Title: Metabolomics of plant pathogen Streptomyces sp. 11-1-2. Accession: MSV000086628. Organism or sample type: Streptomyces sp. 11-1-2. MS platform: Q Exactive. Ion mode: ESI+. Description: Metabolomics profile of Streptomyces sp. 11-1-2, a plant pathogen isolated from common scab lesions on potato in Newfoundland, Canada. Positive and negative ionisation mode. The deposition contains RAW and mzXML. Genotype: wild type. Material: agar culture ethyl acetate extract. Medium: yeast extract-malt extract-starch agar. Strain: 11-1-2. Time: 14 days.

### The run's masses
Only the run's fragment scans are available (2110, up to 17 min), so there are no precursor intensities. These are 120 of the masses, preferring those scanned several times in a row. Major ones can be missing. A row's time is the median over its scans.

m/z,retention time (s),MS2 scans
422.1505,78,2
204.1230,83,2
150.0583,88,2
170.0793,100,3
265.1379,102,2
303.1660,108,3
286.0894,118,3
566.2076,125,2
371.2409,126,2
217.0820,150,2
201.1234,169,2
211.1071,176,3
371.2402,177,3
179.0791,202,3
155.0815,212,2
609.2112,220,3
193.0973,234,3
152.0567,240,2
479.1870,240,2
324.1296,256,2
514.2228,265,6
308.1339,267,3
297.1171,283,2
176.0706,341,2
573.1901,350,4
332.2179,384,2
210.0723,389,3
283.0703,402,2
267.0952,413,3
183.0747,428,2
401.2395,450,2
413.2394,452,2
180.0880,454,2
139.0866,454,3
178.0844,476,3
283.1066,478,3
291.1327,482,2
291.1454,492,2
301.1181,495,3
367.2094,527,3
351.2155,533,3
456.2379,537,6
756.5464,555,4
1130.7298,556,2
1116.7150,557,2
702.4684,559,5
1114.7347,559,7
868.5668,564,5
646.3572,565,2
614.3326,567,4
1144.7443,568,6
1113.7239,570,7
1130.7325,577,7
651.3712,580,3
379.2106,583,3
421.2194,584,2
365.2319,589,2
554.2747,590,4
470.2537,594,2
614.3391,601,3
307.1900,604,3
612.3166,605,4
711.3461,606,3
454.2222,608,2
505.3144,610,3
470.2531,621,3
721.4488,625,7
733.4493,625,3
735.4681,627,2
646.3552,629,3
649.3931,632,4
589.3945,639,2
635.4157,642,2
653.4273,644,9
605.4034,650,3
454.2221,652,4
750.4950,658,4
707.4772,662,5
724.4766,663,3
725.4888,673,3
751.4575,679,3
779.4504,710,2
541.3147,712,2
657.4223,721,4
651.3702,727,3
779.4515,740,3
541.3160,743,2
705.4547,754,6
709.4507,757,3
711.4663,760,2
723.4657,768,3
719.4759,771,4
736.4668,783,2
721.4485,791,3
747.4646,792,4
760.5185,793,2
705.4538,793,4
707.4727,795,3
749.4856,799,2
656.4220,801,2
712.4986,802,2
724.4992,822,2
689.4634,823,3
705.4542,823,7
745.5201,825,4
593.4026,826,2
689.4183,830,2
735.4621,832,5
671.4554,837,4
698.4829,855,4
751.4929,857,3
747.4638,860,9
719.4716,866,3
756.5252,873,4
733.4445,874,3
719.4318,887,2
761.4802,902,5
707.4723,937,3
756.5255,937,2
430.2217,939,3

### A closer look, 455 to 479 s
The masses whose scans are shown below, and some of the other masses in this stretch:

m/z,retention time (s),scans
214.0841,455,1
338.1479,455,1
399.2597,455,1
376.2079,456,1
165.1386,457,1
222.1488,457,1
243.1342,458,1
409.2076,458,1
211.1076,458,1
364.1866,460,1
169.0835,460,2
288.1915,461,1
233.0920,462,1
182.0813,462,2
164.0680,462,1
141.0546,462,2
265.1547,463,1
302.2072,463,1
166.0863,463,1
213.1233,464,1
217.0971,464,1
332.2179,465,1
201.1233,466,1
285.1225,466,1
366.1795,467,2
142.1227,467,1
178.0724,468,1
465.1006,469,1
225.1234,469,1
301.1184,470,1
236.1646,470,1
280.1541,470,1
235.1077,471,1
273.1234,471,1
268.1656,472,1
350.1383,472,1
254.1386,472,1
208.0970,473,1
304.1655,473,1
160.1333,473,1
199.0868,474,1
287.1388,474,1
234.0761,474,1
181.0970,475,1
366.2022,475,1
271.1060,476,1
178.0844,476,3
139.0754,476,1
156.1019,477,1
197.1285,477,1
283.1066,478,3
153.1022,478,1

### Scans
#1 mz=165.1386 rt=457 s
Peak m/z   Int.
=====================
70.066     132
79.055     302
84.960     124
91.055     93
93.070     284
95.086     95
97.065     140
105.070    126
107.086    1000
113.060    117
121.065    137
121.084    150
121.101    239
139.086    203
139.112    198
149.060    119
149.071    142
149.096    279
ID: C10H17N2+; most likely C10H16N2 as [M+H]+. No structure assigned. Estimated probability 0.82.

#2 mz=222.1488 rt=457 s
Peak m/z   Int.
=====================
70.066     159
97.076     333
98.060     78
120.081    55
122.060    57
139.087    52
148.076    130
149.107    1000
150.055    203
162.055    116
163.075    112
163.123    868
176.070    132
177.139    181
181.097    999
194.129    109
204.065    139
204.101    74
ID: Losses from the precursor: C3H9N to 163.075. Best ion formula, uncertain: C13H20NO2+. Much of the strong signal is not assigned to this ion.

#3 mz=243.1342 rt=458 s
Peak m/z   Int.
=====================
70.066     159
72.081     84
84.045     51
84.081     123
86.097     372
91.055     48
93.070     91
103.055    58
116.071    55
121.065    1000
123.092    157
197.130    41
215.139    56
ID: Fragment formulas: 123.092 C7H11N2+, 121.065 C8H9O+, 93.070 C7H9+, 86.097 C5H12N+, 84.081 C5H10N+, 70.066 C4H8N+. Ion formula C11H19N2O4+; adduct and structure open. Estimated probability 0.96.

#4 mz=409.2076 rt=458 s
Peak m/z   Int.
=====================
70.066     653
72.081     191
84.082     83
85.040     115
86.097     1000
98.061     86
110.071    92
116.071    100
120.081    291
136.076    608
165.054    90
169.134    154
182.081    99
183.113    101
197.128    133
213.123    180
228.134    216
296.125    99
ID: Small ions: 169.134 C9H17N2O+, 136.076 C8H10NO+, 120.081 C8H10N+, 86.097 C5H12N+, 85.040 C3H5N2O+. Possible markers: 136.076 (tyrosine immonium), 120.081 (phenylalanine immonium), 86.097 (leucine or isoleucine immonium). No confident formula. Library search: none.

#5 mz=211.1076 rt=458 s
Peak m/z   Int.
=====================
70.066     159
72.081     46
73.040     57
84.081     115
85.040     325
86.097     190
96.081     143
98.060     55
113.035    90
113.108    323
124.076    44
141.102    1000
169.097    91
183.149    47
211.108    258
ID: Fragment formulas: 141.102 C7H13N2O+, 113.108 C6H13N2+, 96.081 C6H10N+, 86.097 C5H12N+, 85.040 C3H5N2O+, 70.066 C4H8N+. Ion formula C10H15N2O3+; adduct and structure open. Estimated probability 0.99. Likely class: Carboxylic acids and derivatives.

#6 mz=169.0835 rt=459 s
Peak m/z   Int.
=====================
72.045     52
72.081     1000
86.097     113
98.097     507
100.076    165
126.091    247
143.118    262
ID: Small ions: 100.076 C5H10NO+. No confident formula. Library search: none.

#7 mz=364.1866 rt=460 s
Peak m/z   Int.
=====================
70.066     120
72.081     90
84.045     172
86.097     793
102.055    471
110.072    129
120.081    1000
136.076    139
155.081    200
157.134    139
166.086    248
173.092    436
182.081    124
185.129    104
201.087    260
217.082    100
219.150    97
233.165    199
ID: Small ions: 173.092 C7H13N2O3+, 155.081 C7H11N2O2+, 120.081 C8H10N+, 102.055 C4H8NO2+, 86.097 C5H12N+. Possible markers: 120.081 (phenylalanine immonium), 86.097 (leucine or isoleucine immonium). Candidate ion formulas, none certain: C18H26N3O5+, score 0.58. The first would be C18H25N3O5 as [M+H]+. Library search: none.

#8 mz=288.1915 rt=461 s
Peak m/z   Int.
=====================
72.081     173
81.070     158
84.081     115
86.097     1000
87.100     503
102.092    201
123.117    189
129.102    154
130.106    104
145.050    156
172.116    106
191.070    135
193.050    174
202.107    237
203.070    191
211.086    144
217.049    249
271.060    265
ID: Best ion formula, uncertain: C13H26N3O4+. This spectrum alone may not be enough to confirm it. Estimated probability 0.55.

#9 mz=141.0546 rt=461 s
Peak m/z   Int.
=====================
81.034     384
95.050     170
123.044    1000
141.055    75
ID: C7H9O3+; most likely C7H8O3 as [M+H]+. No structure assigned. Estimated probability 0.95.

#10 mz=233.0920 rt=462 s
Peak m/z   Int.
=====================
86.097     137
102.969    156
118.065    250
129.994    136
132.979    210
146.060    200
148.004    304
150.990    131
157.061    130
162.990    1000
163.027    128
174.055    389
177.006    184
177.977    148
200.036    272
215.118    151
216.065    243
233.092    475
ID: Losses from the precursor: NH3 to 216.065. Best ion formula, uncertain: C12H13N2O3+.

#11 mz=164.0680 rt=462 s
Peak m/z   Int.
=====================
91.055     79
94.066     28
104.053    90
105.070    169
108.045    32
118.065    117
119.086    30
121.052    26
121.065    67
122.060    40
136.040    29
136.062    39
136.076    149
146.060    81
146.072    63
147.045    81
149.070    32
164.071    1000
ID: Small ions: 136.062 C5H6N5+, 122.060 C7H8NO+, 108.045 C6H6NO+, 94.066 C6H8N+. Possible markers: 136.062 (protonated adenine). No confident formula. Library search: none.

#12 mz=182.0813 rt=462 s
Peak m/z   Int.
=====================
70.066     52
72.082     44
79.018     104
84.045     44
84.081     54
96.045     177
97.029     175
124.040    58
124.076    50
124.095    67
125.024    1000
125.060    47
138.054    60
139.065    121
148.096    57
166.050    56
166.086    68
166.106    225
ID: Fragment formulas: 125.024 C6H5O3+, 96.045 C5H6NO+. C9H12NO3+; most likely C9H11NO3 as [M+H]+. No structure assigned. Estimated probability 0.92.
Candidates for C9H11NO3 [M+H]+, with the chance of each:
- 5-[(cyclopropylamino)methyl]furan-2-carboxylic acid, O=C(O)c1ccc(CNC2CC2)o1: 0.07
- 5-[(prop-2-enylamino)methyl]furan-2-carboxylic acid, C=CCNCc1ccc(C(=O)O)o1: 0.06
- something else: 0.87

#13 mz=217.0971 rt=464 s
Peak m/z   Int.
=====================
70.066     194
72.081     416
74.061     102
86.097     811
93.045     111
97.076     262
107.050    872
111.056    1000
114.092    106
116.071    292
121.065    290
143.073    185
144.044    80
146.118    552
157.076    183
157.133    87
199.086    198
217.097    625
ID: C12H13N2O2+; most likely C12H12N2O2 as [M+H]+. No structure assigned. Estimated probability 0.92.

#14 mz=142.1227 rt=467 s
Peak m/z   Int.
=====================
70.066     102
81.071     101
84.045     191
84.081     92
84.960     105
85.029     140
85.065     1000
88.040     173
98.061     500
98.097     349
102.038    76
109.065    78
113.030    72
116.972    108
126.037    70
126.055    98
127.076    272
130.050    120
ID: Ion formula C8H16NO+; adduct and structure open. Estimated probability 0.97.

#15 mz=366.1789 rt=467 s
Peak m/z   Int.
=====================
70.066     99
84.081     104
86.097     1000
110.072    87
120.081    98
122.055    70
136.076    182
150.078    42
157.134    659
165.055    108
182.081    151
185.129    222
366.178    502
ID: Small ions: 157.134 C8H17N2O+, 136.076 C8H10NO+, 120.081 C8H10N+, 110.072 C5H8N3+, 86.097 C5H12N+. Possible markers: 136.076 (tyrosine immonium), 86.097 (leucine or isoleucine immonium). Candidate ion formulas, none certain: C14H29N3O6P+, score 0.23. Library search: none.

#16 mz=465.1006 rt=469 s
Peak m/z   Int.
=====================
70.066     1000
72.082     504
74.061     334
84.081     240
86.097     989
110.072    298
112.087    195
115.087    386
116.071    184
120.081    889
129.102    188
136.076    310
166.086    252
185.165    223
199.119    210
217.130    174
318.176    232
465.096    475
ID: Small ions: 166.086 C9H12NO2+, 136.076 C8H10NO+, 120.081 C8H10N+, 115.087 C5H11N2O+, 86.097 C5H12N+. Possible markers: 136.076 (tyrosine immonium), 120.081 (phenylalanine immonium), 86.097 (leucine or isoleucine immonium). No confident formula. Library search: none.

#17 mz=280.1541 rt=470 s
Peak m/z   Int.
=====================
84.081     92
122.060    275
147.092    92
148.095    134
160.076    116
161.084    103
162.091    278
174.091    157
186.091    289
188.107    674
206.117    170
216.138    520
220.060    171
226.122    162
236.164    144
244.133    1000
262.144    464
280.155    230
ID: Ion formula C15H22NO4+; adduct and structure open. Estimated probability 1.00.

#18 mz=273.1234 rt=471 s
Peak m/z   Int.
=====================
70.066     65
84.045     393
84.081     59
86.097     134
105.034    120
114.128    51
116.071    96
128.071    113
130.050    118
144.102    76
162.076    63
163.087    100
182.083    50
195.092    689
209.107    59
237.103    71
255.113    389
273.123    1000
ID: Peaks explained: 195.092 C13H11N2+, 84.045 C4H6NO+. C15H17N2O3+; most likely C15H16N2O3 as [M+H]+. No structure assigned. Estimated probability 0.96. Likely class: Harmala alkaloids.
Candidates for C15H16N2O3 [M+H]+, with the chance of each:
- 4-(9H-Pyrido[3,4-b]indol-1-yl)-1,2,4-butanetriol, OCC(O)CC(O)c1nccc2c1[nH]c1ccccc12: 0.08
- OCC(O)C(O)Cc1nccc2c1[nH]c1ccccc12 (in silico): 0.03
- something else: 0.89

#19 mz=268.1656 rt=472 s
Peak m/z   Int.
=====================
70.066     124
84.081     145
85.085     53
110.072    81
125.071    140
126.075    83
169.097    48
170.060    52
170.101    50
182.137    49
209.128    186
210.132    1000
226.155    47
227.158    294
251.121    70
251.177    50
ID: Best ion formula, uncertain: C13H22N3O3+. This ion alone may not settle the call. Much of the strong signal is not assigned to this ion.

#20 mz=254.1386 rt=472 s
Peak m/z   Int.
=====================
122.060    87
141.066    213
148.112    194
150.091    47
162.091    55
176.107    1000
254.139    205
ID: C13H20NO4+; most likely C13H19NO4 as [M+H]+. No structure assigned. Estimated probability 0.82. Likely class: Carboxylic acids and derivatives.

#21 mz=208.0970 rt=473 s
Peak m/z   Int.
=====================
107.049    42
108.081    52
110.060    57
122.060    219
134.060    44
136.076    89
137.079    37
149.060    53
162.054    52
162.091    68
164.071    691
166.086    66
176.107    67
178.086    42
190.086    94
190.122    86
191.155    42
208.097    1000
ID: Peaks explained: 164.071 C9H10NO2+, 122.060 C7H8NO+. Ion formula C11H14NO3+; adduct and structure open. Estimated probability 0.99.

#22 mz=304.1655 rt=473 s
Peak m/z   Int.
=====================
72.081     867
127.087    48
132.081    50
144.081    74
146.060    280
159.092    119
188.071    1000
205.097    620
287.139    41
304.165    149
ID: Level 2: Val-trp | C16H21N3O3 | [M+H]+ | CC(C)C(N)C(=O)NC(Cc1c[nH]c2ccccc12)C(=O)O. Class: Organic acids and derivatives / Carboxylic acids and derivatives.

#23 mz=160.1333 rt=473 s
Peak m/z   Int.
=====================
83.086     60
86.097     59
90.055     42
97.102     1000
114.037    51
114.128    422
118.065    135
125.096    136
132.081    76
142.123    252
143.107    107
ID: Fragment formulas: 142.123 C8H16NO+, 114.128 C7H16N+, 97.102 C7H13+. Ion formula C8H18NO2+; adduct and structure open. Estimated probability 0.99.

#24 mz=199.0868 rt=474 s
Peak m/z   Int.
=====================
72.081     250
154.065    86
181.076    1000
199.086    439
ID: Assigned product ions: 181.076 C12H9N2+, 154.065 C11H8N+. C12H11N2O+; most likely C12H10N2O as [M+H]+. No structure assigned. Estimated probability 0.96.
Candidates for C12H10N2O [M+H]+, with the chance of each:
- OCc1nccc2c1[nH]c1ccccc12: 0.18
- 9H-pyrido[3,4-b]indol-3-ylmethanol, OCc1cc2c(cn1)[nH]c1ccccc12: 0.09
- something else: 0.73

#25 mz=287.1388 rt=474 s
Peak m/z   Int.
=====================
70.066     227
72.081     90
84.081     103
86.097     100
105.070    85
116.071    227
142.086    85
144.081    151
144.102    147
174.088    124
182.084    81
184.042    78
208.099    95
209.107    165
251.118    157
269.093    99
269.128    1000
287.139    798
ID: Comes out with scan 22, and the two masses fit one molecule, C16H21N3O3, as [M+H]+ there and [M+H-NH3]+ here. That would make the ion C16H19N2O3+.

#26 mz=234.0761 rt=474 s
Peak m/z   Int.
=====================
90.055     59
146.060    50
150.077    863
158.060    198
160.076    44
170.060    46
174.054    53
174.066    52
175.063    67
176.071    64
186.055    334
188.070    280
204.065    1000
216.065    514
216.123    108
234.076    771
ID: Ion formula C12H12NO4+; adduct and structure open. Estimated probability 0.99.

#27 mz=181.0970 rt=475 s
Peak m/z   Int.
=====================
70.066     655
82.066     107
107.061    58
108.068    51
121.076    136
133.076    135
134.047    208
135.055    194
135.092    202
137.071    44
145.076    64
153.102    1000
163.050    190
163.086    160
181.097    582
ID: Peaks explained: 163.086 C9H11N2O+, 153.102 C8H13N2O+, 135.092 C8H11N2+, 135.055 C7H7N2O+, 121.076 C7H9N2+, 70.066 C4H8N+. Ion formula C9H13N2O2+; adduct and structure open. Estimated probability 0.97.

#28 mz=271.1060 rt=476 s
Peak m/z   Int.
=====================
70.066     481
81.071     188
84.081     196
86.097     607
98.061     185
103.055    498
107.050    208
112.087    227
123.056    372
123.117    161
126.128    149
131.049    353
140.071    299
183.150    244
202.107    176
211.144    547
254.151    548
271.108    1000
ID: Small ions: 140.071 C7H10NO2+, 123.056 C6H7N2O+, 112.087 C5H10N3+, 103.055 C8H7+, 86.097 C5H12N+. Possible markers: 86.097 (leucine or isoleucine immonium). No confident formula. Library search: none.

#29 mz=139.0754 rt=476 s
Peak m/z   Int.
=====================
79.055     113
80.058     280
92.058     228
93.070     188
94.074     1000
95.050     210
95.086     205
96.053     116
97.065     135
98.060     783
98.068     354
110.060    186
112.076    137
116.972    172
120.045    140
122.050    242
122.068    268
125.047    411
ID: Losses from the precursor: C2H2O to 97.065, CO2 to 95.086, CH2O2 to 93.070, C2H4O2 to 79.055. Peaks explained: 97.065 C6H9O+, 95.086 C7H11+, 95.050 C6H7O+, 93.070 C7H9+. Best ion formula, uncertain: C8H11O2+. Much of the strong signal is not assigned to this ion.

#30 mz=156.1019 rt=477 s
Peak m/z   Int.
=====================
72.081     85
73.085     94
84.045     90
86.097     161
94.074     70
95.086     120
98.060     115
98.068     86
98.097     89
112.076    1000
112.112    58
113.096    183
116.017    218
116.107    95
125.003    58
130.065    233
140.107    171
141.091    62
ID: Ion formula C8H14NO2+; adduct and structure open. Estimated probability 0.99.

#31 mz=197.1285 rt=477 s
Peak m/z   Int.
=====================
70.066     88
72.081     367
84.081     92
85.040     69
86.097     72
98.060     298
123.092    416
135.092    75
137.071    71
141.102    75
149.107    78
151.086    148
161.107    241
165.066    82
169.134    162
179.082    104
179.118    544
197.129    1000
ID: Ion formula C10H17N2O2+; adduct and structure open. Estimated probability 0.94.

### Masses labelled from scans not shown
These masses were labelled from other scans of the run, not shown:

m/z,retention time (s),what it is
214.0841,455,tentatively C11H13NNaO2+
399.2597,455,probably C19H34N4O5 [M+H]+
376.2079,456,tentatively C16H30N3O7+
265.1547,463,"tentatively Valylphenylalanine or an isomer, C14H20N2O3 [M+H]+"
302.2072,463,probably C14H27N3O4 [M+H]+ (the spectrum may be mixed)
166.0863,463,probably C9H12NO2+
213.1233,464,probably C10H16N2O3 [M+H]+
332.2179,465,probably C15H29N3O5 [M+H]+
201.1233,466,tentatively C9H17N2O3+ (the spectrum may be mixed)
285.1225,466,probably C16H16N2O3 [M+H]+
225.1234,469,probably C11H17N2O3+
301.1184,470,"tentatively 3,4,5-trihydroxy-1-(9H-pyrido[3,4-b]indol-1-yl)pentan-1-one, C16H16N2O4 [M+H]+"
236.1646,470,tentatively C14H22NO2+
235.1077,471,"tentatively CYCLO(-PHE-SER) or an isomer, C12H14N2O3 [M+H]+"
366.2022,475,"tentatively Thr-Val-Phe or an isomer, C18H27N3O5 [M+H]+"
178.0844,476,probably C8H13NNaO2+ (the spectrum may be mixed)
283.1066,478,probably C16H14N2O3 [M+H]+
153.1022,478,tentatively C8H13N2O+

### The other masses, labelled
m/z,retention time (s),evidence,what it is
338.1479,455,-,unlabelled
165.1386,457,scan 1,probably C10H16N2 [M+H]+
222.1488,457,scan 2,tentatively C13H20NO2+ (the spectrum may be mixed)
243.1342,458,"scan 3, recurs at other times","C11H19N2O4+ (perhaps background, or a peak's tail)"
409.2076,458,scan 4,unlabelled
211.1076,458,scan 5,C10H15N2O3+
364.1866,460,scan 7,unlabelled
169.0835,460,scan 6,unlabelled
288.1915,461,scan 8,tentatively C13H26N3O4+
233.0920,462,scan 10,tentatively C12H13N2O3+
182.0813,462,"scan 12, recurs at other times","probably C9H11NO3 [M+H]+ (perhaps background, or a peak's tail)"
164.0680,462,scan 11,unlabelled
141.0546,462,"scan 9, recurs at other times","probably C7H8O3 [M+H]+ (perhaps background, or a peak's tail)"
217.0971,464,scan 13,probably C12H12N2O2 [M+H]+
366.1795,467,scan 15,unlabelled
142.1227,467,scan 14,C8H16NO+
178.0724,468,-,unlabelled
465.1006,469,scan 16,unlabelled
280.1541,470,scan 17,C15H22NO4+
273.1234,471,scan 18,probably C15H16N2O3 [M+H]+
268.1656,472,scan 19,tentatively C13H22N3O3+ (the spectrum may be mixed)
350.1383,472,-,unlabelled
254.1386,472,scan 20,probably C13H19NO4 [M+H]+
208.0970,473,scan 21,C11H14NO3+
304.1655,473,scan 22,"putatively Val-trp, C16H21N3O3 [M+H]+"
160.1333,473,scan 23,C8H18NO2+
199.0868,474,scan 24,probably C12H10N2O [M+H]+
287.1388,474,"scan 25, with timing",probably [M+H-NH3]+ of the molecule that gives 304.1655 (putatively Val-trp)
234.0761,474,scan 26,C12H12NO4+
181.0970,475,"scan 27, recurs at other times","C9H13N2O2+ (perhaps background, or a peak's tail)"
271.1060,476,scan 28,unlabelled
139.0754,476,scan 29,tentatively C8H11O2+ (the spectrum may be mixed)
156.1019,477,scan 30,C8H14NO2+
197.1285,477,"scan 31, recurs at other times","C10H17N2O2+ (perhaps background, or a peak's tail)"

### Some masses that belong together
- At 473 s, 2 masses probably come from one molecule, putatively Val-trp (C16H21N3O3): 304.1655 [M+H]+ and 287.1388 [M+H-NH3]+.